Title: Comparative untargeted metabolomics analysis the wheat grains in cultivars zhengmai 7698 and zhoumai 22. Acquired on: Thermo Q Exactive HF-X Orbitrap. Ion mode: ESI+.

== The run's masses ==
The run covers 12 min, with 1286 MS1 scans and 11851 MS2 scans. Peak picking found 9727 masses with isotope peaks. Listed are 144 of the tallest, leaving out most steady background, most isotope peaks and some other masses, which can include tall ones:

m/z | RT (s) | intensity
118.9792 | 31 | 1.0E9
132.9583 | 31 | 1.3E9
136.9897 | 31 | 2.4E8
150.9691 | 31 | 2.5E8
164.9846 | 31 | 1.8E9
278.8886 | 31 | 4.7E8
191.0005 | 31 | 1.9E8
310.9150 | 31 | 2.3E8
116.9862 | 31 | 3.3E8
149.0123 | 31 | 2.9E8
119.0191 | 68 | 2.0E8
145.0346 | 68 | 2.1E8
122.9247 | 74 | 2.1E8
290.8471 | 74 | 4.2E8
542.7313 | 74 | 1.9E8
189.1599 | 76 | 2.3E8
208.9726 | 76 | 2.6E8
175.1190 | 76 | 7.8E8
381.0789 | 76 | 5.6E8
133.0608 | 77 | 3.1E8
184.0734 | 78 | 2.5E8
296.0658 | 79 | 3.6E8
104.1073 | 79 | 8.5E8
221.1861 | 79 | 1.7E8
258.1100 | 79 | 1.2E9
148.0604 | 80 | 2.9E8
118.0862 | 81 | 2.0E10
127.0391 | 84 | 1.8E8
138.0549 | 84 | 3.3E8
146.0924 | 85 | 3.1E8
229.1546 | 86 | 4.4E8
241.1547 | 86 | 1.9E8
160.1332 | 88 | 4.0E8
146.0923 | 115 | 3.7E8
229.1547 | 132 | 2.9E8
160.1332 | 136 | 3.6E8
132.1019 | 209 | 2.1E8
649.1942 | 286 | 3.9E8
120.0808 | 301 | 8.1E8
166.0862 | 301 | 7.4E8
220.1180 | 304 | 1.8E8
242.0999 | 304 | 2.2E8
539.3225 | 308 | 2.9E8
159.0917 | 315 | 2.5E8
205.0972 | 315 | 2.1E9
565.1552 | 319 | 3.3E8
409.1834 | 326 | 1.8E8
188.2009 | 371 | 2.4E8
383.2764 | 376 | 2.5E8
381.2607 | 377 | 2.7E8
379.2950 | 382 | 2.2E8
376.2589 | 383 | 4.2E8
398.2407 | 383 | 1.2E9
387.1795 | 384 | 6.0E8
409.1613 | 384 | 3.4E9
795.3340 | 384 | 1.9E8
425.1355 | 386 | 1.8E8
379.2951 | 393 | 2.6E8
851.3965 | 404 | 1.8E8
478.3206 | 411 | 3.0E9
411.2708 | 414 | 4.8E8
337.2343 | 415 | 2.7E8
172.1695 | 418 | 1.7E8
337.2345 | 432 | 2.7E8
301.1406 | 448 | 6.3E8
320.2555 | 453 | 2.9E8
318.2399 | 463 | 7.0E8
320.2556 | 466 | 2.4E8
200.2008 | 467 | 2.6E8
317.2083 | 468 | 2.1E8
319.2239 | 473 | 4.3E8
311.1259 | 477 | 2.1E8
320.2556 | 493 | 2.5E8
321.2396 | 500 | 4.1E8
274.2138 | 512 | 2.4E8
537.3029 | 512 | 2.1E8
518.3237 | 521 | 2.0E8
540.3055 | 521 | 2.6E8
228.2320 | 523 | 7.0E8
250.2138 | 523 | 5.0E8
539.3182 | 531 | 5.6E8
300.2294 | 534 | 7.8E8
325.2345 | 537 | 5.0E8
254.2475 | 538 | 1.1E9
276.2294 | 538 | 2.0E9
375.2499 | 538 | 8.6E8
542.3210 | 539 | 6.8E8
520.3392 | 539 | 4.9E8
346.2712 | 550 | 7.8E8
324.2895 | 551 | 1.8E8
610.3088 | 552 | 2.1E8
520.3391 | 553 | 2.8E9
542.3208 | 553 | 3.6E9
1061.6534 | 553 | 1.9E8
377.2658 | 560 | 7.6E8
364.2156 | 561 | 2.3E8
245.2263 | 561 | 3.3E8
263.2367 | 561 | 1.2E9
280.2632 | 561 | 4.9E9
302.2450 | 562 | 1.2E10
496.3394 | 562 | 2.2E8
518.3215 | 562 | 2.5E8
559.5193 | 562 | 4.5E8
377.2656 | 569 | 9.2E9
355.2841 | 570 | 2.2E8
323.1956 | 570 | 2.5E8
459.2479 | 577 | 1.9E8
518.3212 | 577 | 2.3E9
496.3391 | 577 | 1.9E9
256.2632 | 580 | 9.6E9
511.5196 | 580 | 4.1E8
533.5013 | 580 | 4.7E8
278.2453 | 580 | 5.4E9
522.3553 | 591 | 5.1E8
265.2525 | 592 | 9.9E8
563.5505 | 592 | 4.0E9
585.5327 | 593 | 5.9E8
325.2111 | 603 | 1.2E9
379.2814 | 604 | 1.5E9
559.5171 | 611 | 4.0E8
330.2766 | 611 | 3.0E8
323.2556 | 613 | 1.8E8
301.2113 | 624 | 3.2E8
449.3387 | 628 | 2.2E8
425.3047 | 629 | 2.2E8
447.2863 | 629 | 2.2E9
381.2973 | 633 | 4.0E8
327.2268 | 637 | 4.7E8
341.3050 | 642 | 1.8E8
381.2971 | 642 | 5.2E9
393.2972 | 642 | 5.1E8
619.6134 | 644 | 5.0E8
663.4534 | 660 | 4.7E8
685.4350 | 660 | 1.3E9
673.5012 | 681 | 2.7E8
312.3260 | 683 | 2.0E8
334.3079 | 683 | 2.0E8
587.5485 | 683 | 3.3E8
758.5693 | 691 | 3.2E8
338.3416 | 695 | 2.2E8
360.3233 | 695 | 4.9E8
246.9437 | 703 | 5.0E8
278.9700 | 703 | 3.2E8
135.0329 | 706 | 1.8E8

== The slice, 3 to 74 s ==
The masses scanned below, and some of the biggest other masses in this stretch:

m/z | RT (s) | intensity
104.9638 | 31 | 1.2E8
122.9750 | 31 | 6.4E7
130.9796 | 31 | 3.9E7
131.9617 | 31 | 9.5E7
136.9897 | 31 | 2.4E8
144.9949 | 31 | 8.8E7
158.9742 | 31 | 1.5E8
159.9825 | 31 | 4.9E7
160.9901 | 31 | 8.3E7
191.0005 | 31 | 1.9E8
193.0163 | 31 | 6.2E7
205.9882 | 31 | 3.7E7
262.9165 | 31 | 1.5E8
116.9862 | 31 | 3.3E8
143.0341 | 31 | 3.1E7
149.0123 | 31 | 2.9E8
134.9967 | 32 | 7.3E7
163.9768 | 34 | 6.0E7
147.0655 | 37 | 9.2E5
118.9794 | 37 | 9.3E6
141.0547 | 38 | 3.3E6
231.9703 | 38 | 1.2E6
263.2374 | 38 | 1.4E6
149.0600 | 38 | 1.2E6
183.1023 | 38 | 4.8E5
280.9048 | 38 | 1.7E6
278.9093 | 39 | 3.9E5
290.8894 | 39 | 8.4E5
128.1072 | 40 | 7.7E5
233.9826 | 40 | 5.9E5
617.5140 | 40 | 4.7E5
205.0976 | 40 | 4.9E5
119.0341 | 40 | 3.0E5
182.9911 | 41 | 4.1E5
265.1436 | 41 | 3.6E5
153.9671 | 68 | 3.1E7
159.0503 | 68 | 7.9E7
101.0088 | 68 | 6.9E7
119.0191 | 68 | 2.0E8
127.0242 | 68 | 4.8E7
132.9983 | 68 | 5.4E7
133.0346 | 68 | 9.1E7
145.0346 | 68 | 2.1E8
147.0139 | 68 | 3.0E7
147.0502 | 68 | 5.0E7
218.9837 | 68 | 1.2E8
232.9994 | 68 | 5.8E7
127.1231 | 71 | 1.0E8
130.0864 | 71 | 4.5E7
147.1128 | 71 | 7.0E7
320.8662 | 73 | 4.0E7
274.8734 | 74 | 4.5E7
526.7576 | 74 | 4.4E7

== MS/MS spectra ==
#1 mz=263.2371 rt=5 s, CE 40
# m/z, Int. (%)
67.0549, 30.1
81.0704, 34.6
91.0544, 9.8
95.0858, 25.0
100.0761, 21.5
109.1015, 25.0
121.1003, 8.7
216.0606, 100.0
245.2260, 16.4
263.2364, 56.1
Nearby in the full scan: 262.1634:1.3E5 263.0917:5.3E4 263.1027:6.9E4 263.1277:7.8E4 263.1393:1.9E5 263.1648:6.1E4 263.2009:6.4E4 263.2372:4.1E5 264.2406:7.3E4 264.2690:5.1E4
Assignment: Best ion formula, uncertain: C18H31O+. The spectrum may be mixed.

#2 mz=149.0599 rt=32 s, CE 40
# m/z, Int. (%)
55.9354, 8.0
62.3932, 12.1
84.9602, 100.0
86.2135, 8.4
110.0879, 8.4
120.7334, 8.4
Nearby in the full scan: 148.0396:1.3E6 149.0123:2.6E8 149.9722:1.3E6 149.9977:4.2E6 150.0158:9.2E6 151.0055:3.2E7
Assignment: Likely inorganic or metal-containing ion. This scan alone may not settle the call. Confidence 0.78. The spectrum may be mixed.

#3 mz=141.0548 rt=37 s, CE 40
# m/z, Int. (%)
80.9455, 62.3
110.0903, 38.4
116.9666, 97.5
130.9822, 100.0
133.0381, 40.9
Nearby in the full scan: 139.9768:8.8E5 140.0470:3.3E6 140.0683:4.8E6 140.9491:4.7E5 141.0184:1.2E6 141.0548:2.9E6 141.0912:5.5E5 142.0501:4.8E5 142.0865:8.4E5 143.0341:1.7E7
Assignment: Best ion formula, uncertain: C7H9O3+. Some main peaks are unassigned, so the spectrum may be mixed. The spectrum may be mixed.

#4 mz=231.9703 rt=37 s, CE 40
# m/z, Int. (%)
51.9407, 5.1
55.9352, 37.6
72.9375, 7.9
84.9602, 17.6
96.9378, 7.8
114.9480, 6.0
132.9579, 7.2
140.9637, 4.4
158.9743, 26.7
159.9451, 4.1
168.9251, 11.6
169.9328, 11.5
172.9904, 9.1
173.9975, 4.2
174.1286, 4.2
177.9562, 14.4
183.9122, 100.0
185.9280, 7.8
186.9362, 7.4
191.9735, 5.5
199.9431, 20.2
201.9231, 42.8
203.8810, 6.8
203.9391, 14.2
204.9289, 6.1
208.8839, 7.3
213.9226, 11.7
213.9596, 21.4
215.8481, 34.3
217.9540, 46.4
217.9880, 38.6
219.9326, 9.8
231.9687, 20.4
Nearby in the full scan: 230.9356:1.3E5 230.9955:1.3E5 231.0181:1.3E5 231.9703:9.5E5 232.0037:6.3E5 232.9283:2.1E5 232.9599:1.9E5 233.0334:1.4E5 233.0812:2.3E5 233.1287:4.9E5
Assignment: Likely inorganic or metal-containing ion. Confidence 0.80.

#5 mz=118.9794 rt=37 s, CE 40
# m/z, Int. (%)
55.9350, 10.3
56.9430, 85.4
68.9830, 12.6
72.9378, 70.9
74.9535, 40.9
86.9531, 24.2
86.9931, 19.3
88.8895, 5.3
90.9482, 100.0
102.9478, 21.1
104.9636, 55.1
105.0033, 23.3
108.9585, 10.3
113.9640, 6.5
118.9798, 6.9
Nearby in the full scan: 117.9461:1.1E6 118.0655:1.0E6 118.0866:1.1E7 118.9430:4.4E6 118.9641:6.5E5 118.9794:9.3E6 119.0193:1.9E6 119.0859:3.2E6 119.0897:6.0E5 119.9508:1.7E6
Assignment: Likely inorganic or metal-containing ion. Confidence 0.80. The spectrum may be mixed.

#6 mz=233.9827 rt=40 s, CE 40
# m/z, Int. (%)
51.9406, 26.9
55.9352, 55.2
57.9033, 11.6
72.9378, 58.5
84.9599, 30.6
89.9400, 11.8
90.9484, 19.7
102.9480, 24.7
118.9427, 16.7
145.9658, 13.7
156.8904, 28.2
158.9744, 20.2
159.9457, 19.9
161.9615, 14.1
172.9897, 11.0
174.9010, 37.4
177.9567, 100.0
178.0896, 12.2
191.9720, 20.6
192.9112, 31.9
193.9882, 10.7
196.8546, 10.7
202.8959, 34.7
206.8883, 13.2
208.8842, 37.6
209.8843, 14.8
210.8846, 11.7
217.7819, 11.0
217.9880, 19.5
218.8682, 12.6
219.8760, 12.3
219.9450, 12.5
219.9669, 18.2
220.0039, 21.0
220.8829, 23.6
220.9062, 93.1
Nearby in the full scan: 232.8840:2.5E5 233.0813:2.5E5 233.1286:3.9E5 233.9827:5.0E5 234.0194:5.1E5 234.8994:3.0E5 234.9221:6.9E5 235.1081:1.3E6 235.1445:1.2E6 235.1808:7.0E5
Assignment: Likely inorganic or metal-containing ion. Confidence 0.80. The spectrum may be mixed.

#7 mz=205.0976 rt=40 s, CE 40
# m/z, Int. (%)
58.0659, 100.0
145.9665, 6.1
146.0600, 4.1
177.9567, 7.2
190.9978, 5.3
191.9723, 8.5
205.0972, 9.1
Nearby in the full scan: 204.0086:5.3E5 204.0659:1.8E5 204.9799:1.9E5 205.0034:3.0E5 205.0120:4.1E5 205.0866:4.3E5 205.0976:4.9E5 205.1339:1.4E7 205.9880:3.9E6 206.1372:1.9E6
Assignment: Composition C11H13N2O2+; not identified further. Confidence 0.95.

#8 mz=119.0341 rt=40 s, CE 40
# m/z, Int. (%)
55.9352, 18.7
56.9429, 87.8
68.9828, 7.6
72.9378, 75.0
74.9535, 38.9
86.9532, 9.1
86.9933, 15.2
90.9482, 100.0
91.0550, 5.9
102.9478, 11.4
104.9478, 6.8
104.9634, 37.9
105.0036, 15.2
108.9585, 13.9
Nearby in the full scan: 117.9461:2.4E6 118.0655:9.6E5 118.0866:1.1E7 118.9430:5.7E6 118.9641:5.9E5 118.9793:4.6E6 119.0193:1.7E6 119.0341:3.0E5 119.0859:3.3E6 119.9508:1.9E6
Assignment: Likely inorganic or metal-containing ion. Confidence 0.80. The spectrum may be mixed.

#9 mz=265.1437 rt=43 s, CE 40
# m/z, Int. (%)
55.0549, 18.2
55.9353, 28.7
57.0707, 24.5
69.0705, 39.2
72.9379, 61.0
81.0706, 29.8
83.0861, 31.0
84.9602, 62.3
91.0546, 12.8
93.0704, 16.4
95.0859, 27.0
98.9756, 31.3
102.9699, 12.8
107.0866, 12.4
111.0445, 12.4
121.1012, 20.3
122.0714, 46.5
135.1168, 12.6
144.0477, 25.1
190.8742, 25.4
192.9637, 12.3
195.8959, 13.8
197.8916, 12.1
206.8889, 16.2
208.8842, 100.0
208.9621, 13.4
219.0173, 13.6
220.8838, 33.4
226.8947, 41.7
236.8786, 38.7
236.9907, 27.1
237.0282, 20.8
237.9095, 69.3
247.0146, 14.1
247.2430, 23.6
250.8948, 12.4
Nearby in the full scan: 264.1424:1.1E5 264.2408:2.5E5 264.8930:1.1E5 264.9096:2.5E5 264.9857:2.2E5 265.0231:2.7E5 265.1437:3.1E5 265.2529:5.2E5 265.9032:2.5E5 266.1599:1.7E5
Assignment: By mass alone: 122.0714 C6H8N3+, 95.0859 C7H11+, 83.0861 C6H11+, 81.0706 C6H9+, 69.0705 C5H9+. The spectrum may be mixed.

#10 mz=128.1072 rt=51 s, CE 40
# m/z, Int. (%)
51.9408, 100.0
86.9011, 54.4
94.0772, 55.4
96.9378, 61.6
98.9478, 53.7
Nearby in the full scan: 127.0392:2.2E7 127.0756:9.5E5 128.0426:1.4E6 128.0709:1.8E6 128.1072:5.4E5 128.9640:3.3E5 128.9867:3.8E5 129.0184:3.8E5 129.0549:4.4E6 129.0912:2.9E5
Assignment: Composition C7H14NO+; not identified further. Some main peaks are unassigned, so the spectrum may be mixed. The spectrum may be mixed.

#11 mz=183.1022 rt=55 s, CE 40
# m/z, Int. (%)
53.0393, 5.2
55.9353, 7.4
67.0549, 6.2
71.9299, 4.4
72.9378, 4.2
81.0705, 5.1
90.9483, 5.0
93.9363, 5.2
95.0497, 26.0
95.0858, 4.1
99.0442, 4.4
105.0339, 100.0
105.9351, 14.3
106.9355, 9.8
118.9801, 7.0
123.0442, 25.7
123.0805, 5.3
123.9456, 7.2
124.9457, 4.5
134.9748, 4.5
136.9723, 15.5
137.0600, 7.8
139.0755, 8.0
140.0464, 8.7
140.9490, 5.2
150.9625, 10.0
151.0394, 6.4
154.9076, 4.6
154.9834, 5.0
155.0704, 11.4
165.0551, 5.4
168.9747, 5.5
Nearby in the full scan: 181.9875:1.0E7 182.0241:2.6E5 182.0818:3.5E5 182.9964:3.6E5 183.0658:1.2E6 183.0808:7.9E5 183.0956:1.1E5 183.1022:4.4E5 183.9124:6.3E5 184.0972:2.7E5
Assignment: Ion C10H15O3+, likely [M+H]+ of C10H14O3; structure open. Confidence 0.79. The spectrum may be mixed.

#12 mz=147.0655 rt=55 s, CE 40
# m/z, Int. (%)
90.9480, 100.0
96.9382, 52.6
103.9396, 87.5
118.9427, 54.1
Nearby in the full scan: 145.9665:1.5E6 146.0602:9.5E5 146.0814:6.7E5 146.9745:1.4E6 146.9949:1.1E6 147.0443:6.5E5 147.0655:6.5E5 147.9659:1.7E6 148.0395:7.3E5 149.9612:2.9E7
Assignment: Composition C6H11O4+; not identified further. This scan alone may not settle the call. Some main peaks are unassigned, so the spectrum may be mixed. The spectrum may be mixed.

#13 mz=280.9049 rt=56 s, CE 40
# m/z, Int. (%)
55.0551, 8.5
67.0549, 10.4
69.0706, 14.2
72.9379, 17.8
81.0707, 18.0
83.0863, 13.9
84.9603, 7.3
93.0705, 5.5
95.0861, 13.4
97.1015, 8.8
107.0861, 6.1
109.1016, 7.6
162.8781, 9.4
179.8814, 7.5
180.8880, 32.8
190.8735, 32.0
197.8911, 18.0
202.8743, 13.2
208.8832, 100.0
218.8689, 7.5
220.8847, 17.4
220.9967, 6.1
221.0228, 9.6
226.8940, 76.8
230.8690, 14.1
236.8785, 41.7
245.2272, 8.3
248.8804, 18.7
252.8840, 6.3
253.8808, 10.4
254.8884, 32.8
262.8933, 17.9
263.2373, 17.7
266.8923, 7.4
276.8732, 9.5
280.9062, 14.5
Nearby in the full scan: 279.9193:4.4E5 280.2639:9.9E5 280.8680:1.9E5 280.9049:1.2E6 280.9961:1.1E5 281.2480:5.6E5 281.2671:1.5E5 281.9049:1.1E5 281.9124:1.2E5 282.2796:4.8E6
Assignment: Likely inorganic or metal-containing ion. Confidence 0.80. The spectrum may be mixed.

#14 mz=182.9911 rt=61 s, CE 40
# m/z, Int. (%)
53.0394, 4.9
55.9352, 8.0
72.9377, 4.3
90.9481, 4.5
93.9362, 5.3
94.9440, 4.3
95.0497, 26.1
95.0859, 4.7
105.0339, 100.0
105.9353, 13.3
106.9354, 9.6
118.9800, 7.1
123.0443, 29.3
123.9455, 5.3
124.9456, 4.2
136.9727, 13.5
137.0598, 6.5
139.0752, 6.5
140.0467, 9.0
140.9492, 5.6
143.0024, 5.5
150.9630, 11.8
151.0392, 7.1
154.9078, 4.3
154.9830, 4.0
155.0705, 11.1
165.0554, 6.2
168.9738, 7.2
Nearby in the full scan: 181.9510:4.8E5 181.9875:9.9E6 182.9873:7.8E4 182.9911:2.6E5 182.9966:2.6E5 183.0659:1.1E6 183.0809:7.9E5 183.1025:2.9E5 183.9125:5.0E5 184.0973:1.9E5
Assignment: No confident match or formula. The spectrum may be mixed.

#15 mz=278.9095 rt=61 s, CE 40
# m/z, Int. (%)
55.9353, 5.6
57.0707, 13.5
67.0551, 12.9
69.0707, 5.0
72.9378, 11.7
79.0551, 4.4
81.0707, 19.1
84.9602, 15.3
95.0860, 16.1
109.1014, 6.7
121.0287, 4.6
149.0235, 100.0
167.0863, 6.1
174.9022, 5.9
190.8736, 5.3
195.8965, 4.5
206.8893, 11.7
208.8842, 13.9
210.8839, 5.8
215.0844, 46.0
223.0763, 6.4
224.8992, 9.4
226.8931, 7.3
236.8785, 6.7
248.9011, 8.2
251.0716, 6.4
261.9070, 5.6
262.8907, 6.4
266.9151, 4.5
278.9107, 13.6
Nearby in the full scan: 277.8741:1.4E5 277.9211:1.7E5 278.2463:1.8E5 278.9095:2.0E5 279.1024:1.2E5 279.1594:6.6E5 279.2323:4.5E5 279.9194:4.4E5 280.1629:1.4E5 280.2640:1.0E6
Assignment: By mass alone: 69.0707 C5H9+. The spectrum may be mixed.

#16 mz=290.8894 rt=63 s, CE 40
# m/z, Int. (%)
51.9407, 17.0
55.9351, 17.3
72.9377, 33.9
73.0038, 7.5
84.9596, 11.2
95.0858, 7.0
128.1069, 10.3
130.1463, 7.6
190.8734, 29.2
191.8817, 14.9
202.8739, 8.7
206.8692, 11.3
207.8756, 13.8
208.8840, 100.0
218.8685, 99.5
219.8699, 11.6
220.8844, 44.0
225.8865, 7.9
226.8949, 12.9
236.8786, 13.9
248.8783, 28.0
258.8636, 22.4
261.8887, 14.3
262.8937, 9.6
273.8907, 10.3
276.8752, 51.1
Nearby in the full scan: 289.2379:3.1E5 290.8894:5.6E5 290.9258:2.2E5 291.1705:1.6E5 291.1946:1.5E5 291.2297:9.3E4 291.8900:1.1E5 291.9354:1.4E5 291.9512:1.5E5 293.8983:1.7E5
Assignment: Likely inorganic or metal-containing ion. Confidence 0.80. The spectrum may be mixed.

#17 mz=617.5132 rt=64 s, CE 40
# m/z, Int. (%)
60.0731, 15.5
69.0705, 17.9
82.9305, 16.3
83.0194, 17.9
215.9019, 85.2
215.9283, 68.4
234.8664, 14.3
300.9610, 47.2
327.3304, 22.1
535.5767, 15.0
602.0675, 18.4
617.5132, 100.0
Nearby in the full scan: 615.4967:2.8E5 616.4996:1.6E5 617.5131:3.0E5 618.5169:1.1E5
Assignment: Likely inorganic or metal-containing ion. Confidence 0.65.

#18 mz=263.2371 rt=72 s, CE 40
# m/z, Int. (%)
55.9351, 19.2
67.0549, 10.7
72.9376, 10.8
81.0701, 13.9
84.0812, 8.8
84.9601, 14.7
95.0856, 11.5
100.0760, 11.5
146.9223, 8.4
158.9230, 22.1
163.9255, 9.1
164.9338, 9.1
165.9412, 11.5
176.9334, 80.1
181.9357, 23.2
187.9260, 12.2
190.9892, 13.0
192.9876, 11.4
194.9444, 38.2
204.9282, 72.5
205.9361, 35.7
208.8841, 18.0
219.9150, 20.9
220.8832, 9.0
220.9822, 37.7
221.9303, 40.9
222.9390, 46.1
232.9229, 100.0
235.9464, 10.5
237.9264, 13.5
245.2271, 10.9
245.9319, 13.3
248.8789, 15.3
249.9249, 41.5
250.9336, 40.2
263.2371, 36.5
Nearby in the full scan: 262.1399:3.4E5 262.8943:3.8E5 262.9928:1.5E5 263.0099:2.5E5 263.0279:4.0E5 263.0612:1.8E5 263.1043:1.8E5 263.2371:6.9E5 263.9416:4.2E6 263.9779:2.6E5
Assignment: Likely inorganic or metal-containing ion. Confidence 0.80. The spectrum may be mixed.

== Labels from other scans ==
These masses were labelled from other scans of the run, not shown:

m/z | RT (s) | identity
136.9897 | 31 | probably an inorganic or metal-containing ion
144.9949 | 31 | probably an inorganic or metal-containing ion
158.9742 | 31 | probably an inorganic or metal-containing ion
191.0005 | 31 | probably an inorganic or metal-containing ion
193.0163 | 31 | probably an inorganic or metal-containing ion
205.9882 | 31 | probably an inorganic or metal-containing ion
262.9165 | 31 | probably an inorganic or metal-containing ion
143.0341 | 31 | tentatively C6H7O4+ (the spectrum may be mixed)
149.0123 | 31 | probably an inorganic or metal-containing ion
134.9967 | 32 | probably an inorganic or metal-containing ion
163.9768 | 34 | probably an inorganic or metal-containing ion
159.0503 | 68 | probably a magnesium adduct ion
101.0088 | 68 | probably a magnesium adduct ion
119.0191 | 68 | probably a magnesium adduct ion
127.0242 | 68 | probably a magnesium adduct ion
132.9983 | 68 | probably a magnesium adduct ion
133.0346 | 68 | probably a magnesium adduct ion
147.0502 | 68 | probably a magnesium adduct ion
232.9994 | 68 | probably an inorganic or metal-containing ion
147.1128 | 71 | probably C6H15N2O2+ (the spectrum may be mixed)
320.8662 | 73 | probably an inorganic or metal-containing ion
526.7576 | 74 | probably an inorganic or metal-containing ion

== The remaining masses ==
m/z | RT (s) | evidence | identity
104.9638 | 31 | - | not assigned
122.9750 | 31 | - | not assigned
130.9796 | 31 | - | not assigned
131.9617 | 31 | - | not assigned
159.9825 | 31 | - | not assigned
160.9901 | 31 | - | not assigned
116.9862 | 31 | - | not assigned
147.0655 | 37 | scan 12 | probably C6H11O4+ (the spectrum may be mixed)
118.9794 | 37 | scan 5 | probably an inorganic or metal-containing ion
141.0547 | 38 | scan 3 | tentatively C7H9O3+ (the spectrum may be mixed)
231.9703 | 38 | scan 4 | probably an inorganic or metal-containing ion
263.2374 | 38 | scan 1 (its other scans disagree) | tentatively C18H31O+ (the spectrum may be mixed)
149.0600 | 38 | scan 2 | probably an inorganic or metal-containing ion
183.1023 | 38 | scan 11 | probably C10H14O3 [M+H]+ (the spectrum may be mixed)
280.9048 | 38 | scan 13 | probably an inorganic or metal-containing ion
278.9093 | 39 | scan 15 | not assigned
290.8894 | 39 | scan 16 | probably an inorganic or metal-containing ion
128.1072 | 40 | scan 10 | probably C7H14NO+ (the spectrum may be mixed)
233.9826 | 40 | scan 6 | probably an inorganic or metal-containing ion
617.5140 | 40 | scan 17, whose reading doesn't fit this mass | not assigned
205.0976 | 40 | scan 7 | C11H13N2O2+
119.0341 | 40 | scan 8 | probably an inorganic or metal-containing ion
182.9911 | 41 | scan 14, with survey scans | probably an isotope peak of 181.9875
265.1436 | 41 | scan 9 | not assigned
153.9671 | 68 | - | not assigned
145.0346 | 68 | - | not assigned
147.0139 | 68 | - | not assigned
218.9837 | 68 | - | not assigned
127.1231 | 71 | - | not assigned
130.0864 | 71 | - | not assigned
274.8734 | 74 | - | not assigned